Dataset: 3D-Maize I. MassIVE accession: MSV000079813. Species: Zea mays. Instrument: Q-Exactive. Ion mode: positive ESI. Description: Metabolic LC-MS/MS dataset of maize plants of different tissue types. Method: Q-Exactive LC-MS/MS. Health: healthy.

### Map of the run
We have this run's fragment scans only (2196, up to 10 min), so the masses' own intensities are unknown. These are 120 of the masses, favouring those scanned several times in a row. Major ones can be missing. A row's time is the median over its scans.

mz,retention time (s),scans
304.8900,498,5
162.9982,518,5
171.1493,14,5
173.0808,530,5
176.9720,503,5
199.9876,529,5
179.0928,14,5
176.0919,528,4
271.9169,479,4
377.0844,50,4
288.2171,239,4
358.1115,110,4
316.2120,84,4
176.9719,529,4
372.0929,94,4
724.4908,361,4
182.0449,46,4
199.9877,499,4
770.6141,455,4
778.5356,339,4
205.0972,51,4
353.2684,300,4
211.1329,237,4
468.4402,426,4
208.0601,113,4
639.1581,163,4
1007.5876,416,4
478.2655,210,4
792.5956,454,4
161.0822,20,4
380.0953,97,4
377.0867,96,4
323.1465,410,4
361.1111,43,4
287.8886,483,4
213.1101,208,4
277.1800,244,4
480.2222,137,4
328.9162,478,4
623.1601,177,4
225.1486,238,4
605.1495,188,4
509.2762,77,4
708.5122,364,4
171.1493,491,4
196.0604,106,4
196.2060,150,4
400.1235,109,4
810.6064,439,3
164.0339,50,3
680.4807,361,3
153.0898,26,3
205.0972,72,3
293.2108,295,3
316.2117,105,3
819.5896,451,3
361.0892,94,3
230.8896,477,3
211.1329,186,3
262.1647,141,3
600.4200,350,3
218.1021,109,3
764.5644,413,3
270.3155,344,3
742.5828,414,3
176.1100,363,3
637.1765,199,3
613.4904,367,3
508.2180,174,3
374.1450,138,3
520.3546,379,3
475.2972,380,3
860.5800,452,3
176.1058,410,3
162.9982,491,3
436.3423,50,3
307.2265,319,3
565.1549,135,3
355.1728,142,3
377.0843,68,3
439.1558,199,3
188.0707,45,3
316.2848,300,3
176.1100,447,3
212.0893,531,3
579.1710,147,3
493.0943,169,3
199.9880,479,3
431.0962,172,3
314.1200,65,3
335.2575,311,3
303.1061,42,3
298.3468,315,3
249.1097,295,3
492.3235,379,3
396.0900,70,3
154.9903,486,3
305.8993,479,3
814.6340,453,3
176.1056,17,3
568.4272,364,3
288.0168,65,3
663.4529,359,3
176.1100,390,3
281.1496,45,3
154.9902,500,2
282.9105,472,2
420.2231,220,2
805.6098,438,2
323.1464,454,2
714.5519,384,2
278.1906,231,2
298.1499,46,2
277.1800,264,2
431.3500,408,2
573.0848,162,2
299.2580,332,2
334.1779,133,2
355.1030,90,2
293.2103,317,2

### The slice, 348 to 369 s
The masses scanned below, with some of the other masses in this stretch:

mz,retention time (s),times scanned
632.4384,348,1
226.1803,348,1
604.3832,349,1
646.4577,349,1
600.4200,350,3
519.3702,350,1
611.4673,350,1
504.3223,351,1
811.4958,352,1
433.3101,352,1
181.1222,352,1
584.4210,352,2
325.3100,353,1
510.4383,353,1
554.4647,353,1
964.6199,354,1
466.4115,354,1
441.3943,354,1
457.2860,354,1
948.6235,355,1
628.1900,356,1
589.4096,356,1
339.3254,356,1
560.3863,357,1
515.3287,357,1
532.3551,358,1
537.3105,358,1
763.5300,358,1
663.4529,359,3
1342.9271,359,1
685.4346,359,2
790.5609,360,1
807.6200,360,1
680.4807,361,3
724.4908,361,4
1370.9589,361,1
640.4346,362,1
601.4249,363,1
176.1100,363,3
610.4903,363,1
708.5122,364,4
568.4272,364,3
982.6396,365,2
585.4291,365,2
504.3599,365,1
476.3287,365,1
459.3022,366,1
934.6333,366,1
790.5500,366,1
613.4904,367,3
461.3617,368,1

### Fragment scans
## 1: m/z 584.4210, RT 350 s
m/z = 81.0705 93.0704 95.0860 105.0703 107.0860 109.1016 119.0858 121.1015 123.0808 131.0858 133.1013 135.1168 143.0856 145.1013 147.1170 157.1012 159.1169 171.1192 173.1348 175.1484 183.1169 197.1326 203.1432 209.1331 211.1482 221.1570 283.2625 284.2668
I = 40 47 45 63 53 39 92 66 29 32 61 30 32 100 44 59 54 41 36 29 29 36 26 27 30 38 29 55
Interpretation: Low-mass fragments fit 159.1169 C12H15+, 157.1012 C12H13+, 147.1170 C11H15+, 145.1013 C11H13+, 143.0856 C11H11+, 135.1168 C10H15+, 133.1013 C10H13+, 131.0858 C10H11+, 123.0808 C8H11O+, 121.1015 C9H13+, 119.0858 C9H11+, 109.1016 C8H13+, 107.0860 C8H11+, 105.0703 C8H9+, 95.0860 C7H11+, 93.0704 C7H9+, 81.0705 C6H9+.

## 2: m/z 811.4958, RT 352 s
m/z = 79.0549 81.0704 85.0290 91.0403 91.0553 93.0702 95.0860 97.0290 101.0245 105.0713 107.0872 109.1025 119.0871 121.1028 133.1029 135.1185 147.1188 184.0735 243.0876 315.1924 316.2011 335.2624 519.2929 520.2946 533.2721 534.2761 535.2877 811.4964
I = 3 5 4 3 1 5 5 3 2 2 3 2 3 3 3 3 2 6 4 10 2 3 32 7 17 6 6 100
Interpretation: Best ion formula, uncertain: C45H72NaO11+. Another ion of the same compound would help confirm this. Estimated probability 0.56.
Assigned peaks:
- 811.4964 C45H72NaO11+ (precursor)
- 535.2877 C27H44NaO9+
- 533.2721 C27H42NaO9+
- 519.2929 C27H44NaO8+
- 315.1924 C18H28NaO3+
- 243.0876 C11H15O6+
- 101.0245 C4H5O3+
- 97.0290 C5H5O2+
- 95.0860 C7H11+
- 93.0702 C7H9+
- 91.0553 C7H7+
- 85.0290 C4H5O2+
- 81.0704 C6H9+
- 79.0549 C6H7+

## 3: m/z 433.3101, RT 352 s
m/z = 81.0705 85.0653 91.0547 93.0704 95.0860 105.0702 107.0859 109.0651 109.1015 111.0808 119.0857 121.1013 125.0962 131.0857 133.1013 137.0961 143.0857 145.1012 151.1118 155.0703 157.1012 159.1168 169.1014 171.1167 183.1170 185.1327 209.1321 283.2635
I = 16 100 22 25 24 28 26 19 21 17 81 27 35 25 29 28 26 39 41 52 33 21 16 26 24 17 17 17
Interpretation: Best ion formula, uncertain: C30H41O2+. Estimated probability 0.81. Likely class: Prenol lipids.
Structure candidates for C30H42O3 [M+H-H2O]+, most likely first:
- 0.06 CC(C=CC=C(C)C=CC1=C(C)CC(O)CC1(C)C)=CC=CC=C(C)C=CC(=O)C(C)(C)O
- 0.05 CC(C=CC=C(C)C=CC12OC1(C)CC(O)CC2(C)C)=CC=CC=C(C)C=CC=C(C)CO (in silico)
- 0.89 something else
Assigned peaks:
- 283.2635 C18H35O2+ loss of C12H6
- 209.1321 C16H17+
- 185.1327 C14H17+
- 183.1170 C14H15+
- 171.1167 C13H15+
- 169.1014 C13H13+
- 159.1168 C12H15+
- 157.1012 C12H13+
- 151.1118 C10H15O+
- 145.1012 C11H13+
- 143.0857 C11H11+
- 137.0961 C9H13O+
- 133.1013 C10H13+
- 131.0857 C10H11+
- 125.0962 C8H13O+
- 121.1013 C9H13+
- 119.0857 C9H11+
- 111.0808 C7H11O+
- 109.1015 C8H13+
- 109.0651 C7H9O+
- 107.0859 C8H11+
- 105.0702 C8H9+
- 95.0860 C7H11+
- 93.0704 C7H9+
- 91.0547 C7H7+
- 85.0653 C5H9O+
- 81.0705 C6H9+

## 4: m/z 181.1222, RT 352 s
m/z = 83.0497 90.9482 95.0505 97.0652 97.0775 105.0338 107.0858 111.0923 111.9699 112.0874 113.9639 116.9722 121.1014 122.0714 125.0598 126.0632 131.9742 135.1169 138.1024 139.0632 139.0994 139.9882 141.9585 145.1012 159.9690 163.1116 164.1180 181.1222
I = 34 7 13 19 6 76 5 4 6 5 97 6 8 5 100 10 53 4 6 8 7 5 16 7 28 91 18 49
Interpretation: C11H17O2+; most likely C11H16O2 as [M+H]+. No structure assigned.

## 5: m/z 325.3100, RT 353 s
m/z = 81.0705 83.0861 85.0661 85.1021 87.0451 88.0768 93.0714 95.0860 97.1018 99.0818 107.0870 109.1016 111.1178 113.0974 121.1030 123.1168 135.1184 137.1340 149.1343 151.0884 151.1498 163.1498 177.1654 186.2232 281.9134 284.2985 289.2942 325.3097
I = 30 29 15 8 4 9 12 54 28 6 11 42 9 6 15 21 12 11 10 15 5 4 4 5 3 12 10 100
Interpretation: C21H41O2+; most likely C21H40O2 as [M+H]+. No structure assigned. Estimated probability 0.74.
Assigned peaks:
- 325.3097 C21H41O2+ (precursor)
- 123.1168 C9H15+
- 113.0974 C7H13O+
- 111.1178 C8H15+
- 109.1016 C8H13+
- 97.1018 C7H13+
- 95.0860 C7H11+
- 87.0451 C4H7O2+
- 85.1021 C6H13+
- 83.0861 C6H11+
- 81.0705 C6H9+

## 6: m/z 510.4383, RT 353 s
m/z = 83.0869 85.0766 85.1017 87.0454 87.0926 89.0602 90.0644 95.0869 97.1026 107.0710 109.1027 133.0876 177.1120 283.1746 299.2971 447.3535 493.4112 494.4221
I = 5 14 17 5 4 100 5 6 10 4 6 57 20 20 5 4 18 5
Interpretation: Low-mass fragments fit 89.0602 C4H9O2+, 85.1017 C6H13+, 85.0766 C4H9N2+. Commonly read as 89.0602 (polyethylene glycol unit), though other structures fit.

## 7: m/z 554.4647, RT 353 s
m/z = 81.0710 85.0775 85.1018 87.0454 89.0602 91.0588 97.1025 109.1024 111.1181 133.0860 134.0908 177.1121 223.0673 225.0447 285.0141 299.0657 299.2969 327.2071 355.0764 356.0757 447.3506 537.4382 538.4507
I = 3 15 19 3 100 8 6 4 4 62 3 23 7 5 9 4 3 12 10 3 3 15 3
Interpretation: C29H64NO8+; most likely C29H60O8 as [M+NH4]+. No structure assigned. A better scan would help confirm this. Estimated probability 0.84.
Structure candidates for C29H60O8 [M+NH4]+, most likely first:
- 0.33 CCCCCCCCCCCCCCCOCCOCCOCCOCCOCCOCCOCCO
- 0.03 CC(C)CCCC(C)CCCC(C)CCOCCOCCOCCOCCOCCOCCOCCO
- 0.64 something else
Assigned peaks:
- 537.4382 C29H61O8+ loss of NH3
- 85.1018 C6H13+

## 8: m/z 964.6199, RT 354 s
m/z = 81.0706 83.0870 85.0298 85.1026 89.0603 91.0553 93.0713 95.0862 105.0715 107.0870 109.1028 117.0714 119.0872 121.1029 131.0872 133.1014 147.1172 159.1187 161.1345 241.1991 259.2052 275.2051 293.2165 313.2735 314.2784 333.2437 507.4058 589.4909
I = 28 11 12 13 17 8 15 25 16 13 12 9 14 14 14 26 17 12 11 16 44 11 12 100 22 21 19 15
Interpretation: Low-mass fragments fit 147.1172 C11H15+, 133.1014 C10H13+, 95.0862 C7H11+, 91.0553 C7H7+, 89.0603 C4H9O2+, 81.0706 C6H9+. Commonly read as 89.0603 (polyethylene glycol unit), though other structures fit.

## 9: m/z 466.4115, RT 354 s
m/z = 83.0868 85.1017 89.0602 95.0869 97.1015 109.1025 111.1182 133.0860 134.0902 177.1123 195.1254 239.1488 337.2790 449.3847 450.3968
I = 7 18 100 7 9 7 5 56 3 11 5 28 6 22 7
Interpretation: Tentatively CCCCCCCCCCCCCCCOCCOCCOCCOCCOCCO or a related isomer (C25H52O6, [M+NH4]+). Estimated probability 0.52. Likely class: Organooxygen compounds.
Assigned peaks:
- 449.3847 C25H53O6+ loss of NH3
- 239.1488 C10H23O6+
- 97.1015 C7H13+
- 85.1017 C6H13+

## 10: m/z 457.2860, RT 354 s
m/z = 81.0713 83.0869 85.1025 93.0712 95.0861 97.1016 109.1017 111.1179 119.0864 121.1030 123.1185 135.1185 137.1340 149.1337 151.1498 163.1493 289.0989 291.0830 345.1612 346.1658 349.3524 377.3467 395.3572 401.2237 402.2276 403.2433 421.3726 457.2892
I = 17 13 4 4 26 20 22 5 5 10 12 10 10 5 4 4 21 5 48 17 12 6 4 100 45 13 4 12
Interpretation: Best ion formula, uncertain: C28H42O3P+. A better scan would help confirm this. Estimated probability 0.69.
Structure candidates for C28H41O3P [M+H]+, most likely first:
- 0.17 CC(C)(C)c1cc(C(C)(C)C)c2op(O)oc3c(C(C)(C)C)cc(C(C)(C)C)cc3c2c1
- 0.83 something else
Assigned peaks:
- 457.2892 C28H42O3P+ (precursor)
- 401.2237 C24H34O3P+ loss of C4H8
- 345.1612 C20H26O3P+ loss of C8H16
- 289.0989 C16H18O3P+ loss of C12H24
- 149.1337 C11H17+
- 119.0864 C9H11+
- 111.1179 C8H15+
- 109.1017 C8H13+
- 97.1016 C7H13+
- 95.0861 C7H11+

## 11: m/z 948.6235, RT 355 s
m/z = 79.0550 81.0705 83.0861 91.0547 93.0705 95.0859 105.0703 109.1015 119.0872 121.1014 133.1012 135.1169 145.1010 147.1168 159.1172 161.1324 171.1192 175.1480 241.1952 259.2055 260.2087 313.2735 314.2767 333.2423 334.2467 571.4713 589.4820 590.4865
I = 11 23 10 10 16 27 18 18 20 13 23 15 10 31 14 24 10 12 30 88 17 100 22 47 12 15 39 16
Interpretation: Low-mass fragments fit 161.1324 C12H17+, 159.1172 C12H15+, 147.1168 C11H15+, 145.1010 C11H13+, 135.1169 C10H15+, 133.1012 C10H13+, 121.1014 C9H13+, 109.1015 C8H13+, 105.0703 C8H9+, 95.0859 C7H11+, 93.0705 C7H9+, 91.0547 C7H7+, 83.0861 C6H11+, 81.0705 C6H9+, 79.0550 C6H7+.

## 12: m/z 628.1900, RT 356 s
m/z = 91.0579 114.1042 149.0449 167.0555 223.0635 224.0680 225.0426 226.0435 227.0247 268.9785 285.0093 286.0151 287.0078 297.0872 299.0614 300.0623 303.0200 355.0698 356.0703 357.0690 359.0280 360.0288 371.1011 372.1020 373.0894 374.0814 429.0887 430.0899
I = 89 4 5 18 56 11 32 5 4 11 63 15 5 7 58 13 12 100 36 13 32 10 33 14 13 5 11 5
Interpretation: Likely siloxane background ion. Estimated probability 0.95.

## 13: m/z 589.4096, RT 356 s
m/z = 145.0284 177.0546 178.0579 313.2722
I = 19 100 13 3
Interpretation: Composition C35H57O7+; not identified further. A better scan would help confirm this. Estimated probability 0.91.
Assigned peaks:
- 177.0546 C10H9O3+
- 145.0284 C9H5O2+

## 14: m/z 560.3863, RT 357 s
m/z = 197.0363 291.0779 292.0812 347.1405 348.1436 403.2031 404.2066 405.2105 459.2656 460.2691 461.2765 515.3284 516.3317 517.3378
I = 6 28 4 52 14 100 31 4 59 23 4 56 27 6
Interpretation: Precursor loses C2H7N to 515.3284. Ranked ion formulas (unconfirmed): C33H55NO4P+, score 0.16.

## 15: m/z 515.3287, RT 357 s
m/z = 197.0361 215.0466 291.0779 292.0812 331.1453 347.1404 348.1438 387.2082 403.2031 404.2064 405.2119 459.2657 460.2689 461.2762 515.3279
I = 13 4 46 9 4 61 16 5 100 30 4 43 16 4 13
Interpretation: C31H48O4P+; most likely C31H47O4P as [M+H]+. No structure assigned. Estimated probability 0.89.
Structure candidates for C31H47O4P [M+H]+, most likely first:
- 0.06 CC(=O)CP(=O)(Oc1ccc(C(C)(C)C)cc1C(C)(C)C)Oc1ccc(C(C)(C)C)cc1C(C)(C)C (in silico)
- 0.06 CC(C)(C)c1cc2c(c(C(C)(C)C)c1)OP(=O)(O)Oc1c(cc(C(C)(C)C)cc1C(C)(C)C)CCC2
- 0.88 something else
Assigned peaks:
- 515.3279 C31H48O4P+ (precursor)
- 459.2657 C27H40O4P+ loss of C4H8
- 403.2031 C23H32O4P+ loss of C8H16
- 387.2082 C23H32O3P+ loss of C8H16O
- 347.1404 C19H24O4P+ loss of C12H24
- 291.0779 C15H16O4P+
- 215.0466 C9H12O4P+
- 197.0361 C9H10O3P+

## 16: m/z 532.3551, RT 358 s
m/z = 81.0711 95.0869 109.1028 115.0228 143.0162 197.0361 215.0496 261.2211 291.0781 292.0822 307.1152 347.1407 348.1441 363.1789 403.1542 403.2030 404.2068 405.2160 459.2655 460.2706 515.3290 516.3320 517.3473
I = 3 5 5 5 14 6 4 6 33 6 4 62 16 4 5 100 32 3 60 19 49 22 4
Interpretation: Appears at about the same time as scan 15, and the two masses fit one molecule, C31H47O4P, as [M+H]+ there and [M+NH4]+ here. So this ion is probably C31H51NO4P+.
Assigned peaks:
- 515.3290 C31H48O4P+ loss of NH3
- 459.2655 C27H40O4P+ loss of C4H11N
- 403.2030 C23H32O4P+ loss of C8H19N
- 347.1407 C19H24O4P+ loss of C12H27N
- 291.0781 C15H16O4P+
- 261.2211 C18H29O+
- 197.0361 C9H10O3P+

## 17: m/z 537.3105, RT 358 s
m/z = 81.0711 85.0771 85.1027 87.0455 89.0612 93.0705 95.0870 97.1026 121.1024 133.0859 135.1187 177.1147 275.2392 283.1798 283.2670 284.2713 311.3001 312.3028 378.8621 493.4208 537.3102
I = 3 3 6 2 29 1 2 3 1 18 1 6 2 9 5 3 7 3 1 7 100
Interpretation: Comes out with scan 15, and the two masses fit one molecule, C31H47O4P, as [M+H]+ there and [M+Na]+ here. The ion is then C31H47NaO4P+.

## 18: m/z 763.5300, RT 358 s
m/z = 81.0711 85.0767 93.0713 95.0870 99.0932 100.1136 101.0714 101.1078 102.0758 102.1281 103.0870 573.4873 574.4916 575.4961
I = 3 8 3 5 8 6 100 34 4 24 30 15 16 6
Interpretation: Low-mass fragments fit 103.0870 C4H11N2O+, 102.1281 C6H16N+, 101.1078 C5H13N2+, 101.0714 C4H9N2O+, 85.0767 C4H9N2+.

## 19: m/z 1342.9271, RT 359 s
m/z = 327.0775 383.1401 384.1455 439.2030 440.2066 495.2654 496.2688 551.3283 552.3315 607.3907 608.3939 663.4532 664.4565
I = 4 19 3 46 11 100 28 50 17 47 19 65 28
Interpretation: Best ion formula, uncertain: C84H130NO8P2+. Another ion of the same compound would help confirm this. Much of the strong signal is not assigned to this ion.

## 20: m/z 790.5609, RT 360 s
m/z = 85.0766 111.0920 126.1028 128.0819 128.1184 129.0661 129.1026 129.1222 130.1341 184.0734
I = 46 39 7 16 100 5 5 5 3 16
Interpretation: Best ion formula, uncertain: C42H81NO10P+. A better scan would help confirm this.

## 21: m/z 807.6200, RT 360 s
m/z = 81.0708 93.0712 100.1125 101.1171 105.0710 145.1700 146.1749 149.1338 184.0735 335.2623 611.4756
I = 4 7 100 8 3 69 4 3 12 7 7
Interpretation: Low-mass fragments fit 145.1700 C8H21N2+, 100.1125 C6H14N+.

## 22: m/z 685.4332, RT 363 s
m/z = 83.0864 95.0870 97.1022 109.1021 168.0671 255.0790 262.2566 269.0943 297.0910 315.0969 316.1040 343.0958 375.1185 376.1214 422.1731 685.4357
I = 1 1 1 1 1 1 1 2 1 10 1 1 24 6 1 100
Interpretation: Best ion formula, uncertain: C42H63NaO4P+. Another ion of the same compound would help confirm this.

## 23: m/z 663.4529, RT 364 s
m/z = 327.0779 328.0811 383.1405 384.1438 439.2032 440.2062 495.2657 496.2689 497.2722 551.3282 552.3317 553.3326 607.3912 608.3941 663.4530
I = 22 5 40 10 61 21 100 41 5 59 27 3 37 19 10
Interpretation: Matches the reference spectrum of Tris(2,4-di-tert-butylphenyl)phosphate. Formula C42H63O4P, ion [M+H]+, structure CC(C)(C)c1ccc(OP(=O)(Oc2ccc(C(C)(C)C)cc2C(C)(C)C)Oc2ccc(C(C)(C)C)cc2C(C)(C)C)c(C(C)(C)C)c1. Class: Organic phosphoric acids and derivatives.
Assigned peaks:
- 663.4530 C42H64O4P+ (precursor)
- 607.3912 C38H56O4P+ loss of C4H8
- 551.3282 C34H48O4P+ loss of C8H16
- 495.2657 C30H40O4P+ loss of C12H24
- 439.2032 C26H32O4P+
- 383.1405 C22H24O4P+
- 327.0779 C18H16O4P+

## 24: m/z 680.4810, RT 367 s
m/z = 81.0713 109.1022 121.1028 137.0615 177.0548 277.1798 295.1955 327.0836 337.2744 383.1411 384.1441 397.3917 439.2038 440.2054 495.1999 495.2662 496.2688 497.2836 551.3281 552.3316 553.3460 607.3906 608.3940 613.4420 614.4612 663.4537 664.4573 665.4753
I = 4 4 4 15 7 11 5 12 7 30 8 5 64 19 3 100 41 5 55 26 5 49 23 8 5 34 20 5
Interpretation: Elutes with scan 23, and the two masses fit one molecule, C42H63O4P, as [M+H]+ there and [M+NH4]+ here. [M+NH4]+ of C42H63O4P, probably Tris(2,4-di-tert-butylphenyl)phosphate, CC(C)(C)c1ccc(OP(=O)(Oc2ccc(C(C)(C)C)cc2C(C)(C)C)Oc2ccc(C(C)(C)C)cc2C(C)(C)C)c(C(C)(C)C)c1. Estimated probability 0.83. Likely class: Organic phosphoric acids and derivatives.
Structure candidates for C42H63O4P [M+NH4]+, most likely first:
- 0.83 Tris(2,4-di-tert-butylphenyl)phosphate, CC(C)(C)c1ccc(OP(=O)(Oc2ccc(C(C)(C)C)cc2C(C)(C)C)Oc2ccc(C(C)(C)C)cc2C(C)(C)C)c(C(C)(C)C)c1
- 0.17 something else
Assigned peaks:
- 663.4537 C42H64O4P+ loss of NH3
- 607.3906 C38H56O4P+ loss of C4H11N
- 553.3460 C34H50O4P+ loss of C8H17N
- 551.3281 C34H48O4P+ loss of C8H19N
- 497.2836 C30H42O4P+ loss of C12H25N
- 495.2662 C30H40O4P+ loss of C12H27N
- 439.2038 C26H32O4P+
- 383.1411 C22H24O4P+

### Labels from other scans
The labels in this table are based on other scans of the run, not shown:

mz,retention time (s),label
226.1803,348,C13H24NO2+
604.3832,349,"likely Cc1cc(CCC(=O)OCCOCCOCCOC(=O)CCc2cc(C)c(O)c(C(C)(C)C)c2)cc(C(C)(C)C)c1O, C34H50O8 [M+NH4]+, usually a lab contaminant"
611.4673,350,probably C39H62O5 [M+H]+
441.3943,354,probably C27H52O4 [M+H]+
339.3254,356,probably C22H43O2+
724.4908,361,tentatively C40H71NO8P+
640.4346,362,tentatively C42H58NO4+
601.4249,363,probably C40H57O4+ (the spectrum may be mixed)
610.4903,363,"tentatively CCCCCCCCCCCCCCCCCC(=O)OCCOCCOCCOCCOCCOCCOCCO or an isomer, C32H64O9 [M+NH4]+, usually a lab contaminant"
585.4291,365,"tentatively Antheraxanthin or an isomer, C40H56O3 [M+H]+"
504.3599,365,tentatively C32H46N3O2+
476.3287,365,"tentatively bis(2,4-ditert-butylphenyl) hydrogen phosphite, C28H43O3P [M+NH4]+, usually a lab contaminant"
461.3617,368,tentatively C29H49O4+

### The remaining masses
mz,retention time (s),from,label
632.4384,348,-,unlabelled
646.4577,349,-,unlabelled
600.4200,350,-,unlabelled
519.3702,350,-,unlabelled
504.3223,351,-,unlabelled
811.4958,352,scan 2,tentatively C45H72NaO11+
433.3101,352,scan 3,tentatively C30H41O2+
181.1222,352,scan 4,probably C11H16O2 [M+H]+
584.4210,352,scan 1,unlabelled
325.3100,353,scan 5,probably C21H40O2 [M+H]+
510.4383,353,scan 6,unlabelled
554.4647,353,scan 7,probably C29H60O8 [M+NH4]+
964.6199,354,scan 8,unlabelled
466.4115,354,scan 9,"tentatively CCCCCCCCCCCCCCCOCCOCCOCCOCCOCCO or an isomer, C25H52O6 [M+NH4]+, usually a lab contaminant"
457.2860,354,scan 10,tentatively C28H42O3P+
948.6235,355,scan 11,unlabelled
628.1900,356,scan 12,probably a siloxane background ion
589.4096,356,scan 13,probably C35H57O7+
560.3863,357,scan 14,unlabelled
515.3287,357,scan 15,probably C31H47O4P [M+H]+
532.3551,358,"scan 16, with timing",probably [M+NH4]+ of the molecule that gives 515.3287 (C31H47O4P)
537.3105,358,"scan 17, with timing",probably [M+Na]+ of the molecule that gives 515.3287 (C31H47O4P)
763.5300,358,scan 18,unlabelled
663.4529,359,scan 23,"putatively Tris(2,4-di-tert-butylphenyl)phosphate, C42H63O4P [M+H]+, usually a lab contaminant"
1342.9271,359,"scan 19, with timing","probably [2M+NH4]+ of the molecule that gives 663.4529 (putatively Tris(2,4-di-tert-butylphenyl)phosphate), usually a lab contaminant"
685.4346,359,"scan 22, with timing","probably [M+Na]+ of the molecule that gives 663.4529 (putatively Tris(2,4-di-tert-butylphenyl)phosphate), usually a lab contaminant"
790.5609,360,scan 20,tentatively C42H81NO10P+
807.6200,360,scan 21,unlabelled
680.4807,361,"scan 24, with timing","probably [M+NH4]+ of the molecule that gives 663.4529 (putatively Tris(2,4-di-tert-butylphenyl)phosphate), usually a lab contaminant"
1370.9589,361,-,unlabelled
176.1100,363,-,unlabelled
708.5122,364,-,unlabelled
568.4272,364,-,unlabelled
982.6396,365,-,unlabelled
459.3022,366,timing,"probably [M+H]+ of the molecule that gives 476.3287 (C28H43O3P), usually a lab contaminant"
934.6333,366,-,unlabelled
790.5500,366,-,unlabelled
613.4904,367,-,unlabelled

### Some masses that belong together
- At 357 s, 3 masses probably come from one molecule, C31H47O4P: 515.3287 [M+H]+, 537.3105 [M+Na]+ and 532.3551 [M+NH4]+.
- At 359 s, 4 masses probably come from one molecule, putatively Tris(2,4-di-tert-butylphenyl)phosphate (C42H63O4P), usually a lab contaminant: 663.4529 [M+H]+, 685.4346 [M+Na]+, 680.4807 [M+NH4]+ and 1342.9271 [2M+NH4]+.
- At 365 s, 2 masses probably come from one molecule, tentatively bis(2,4-ditert-butylphenyl) hydrogen phosphite (C28H43O3P), usually a lab contaminant: 476.3287 [M+NH4]+ and 459.3022 [M+H]+.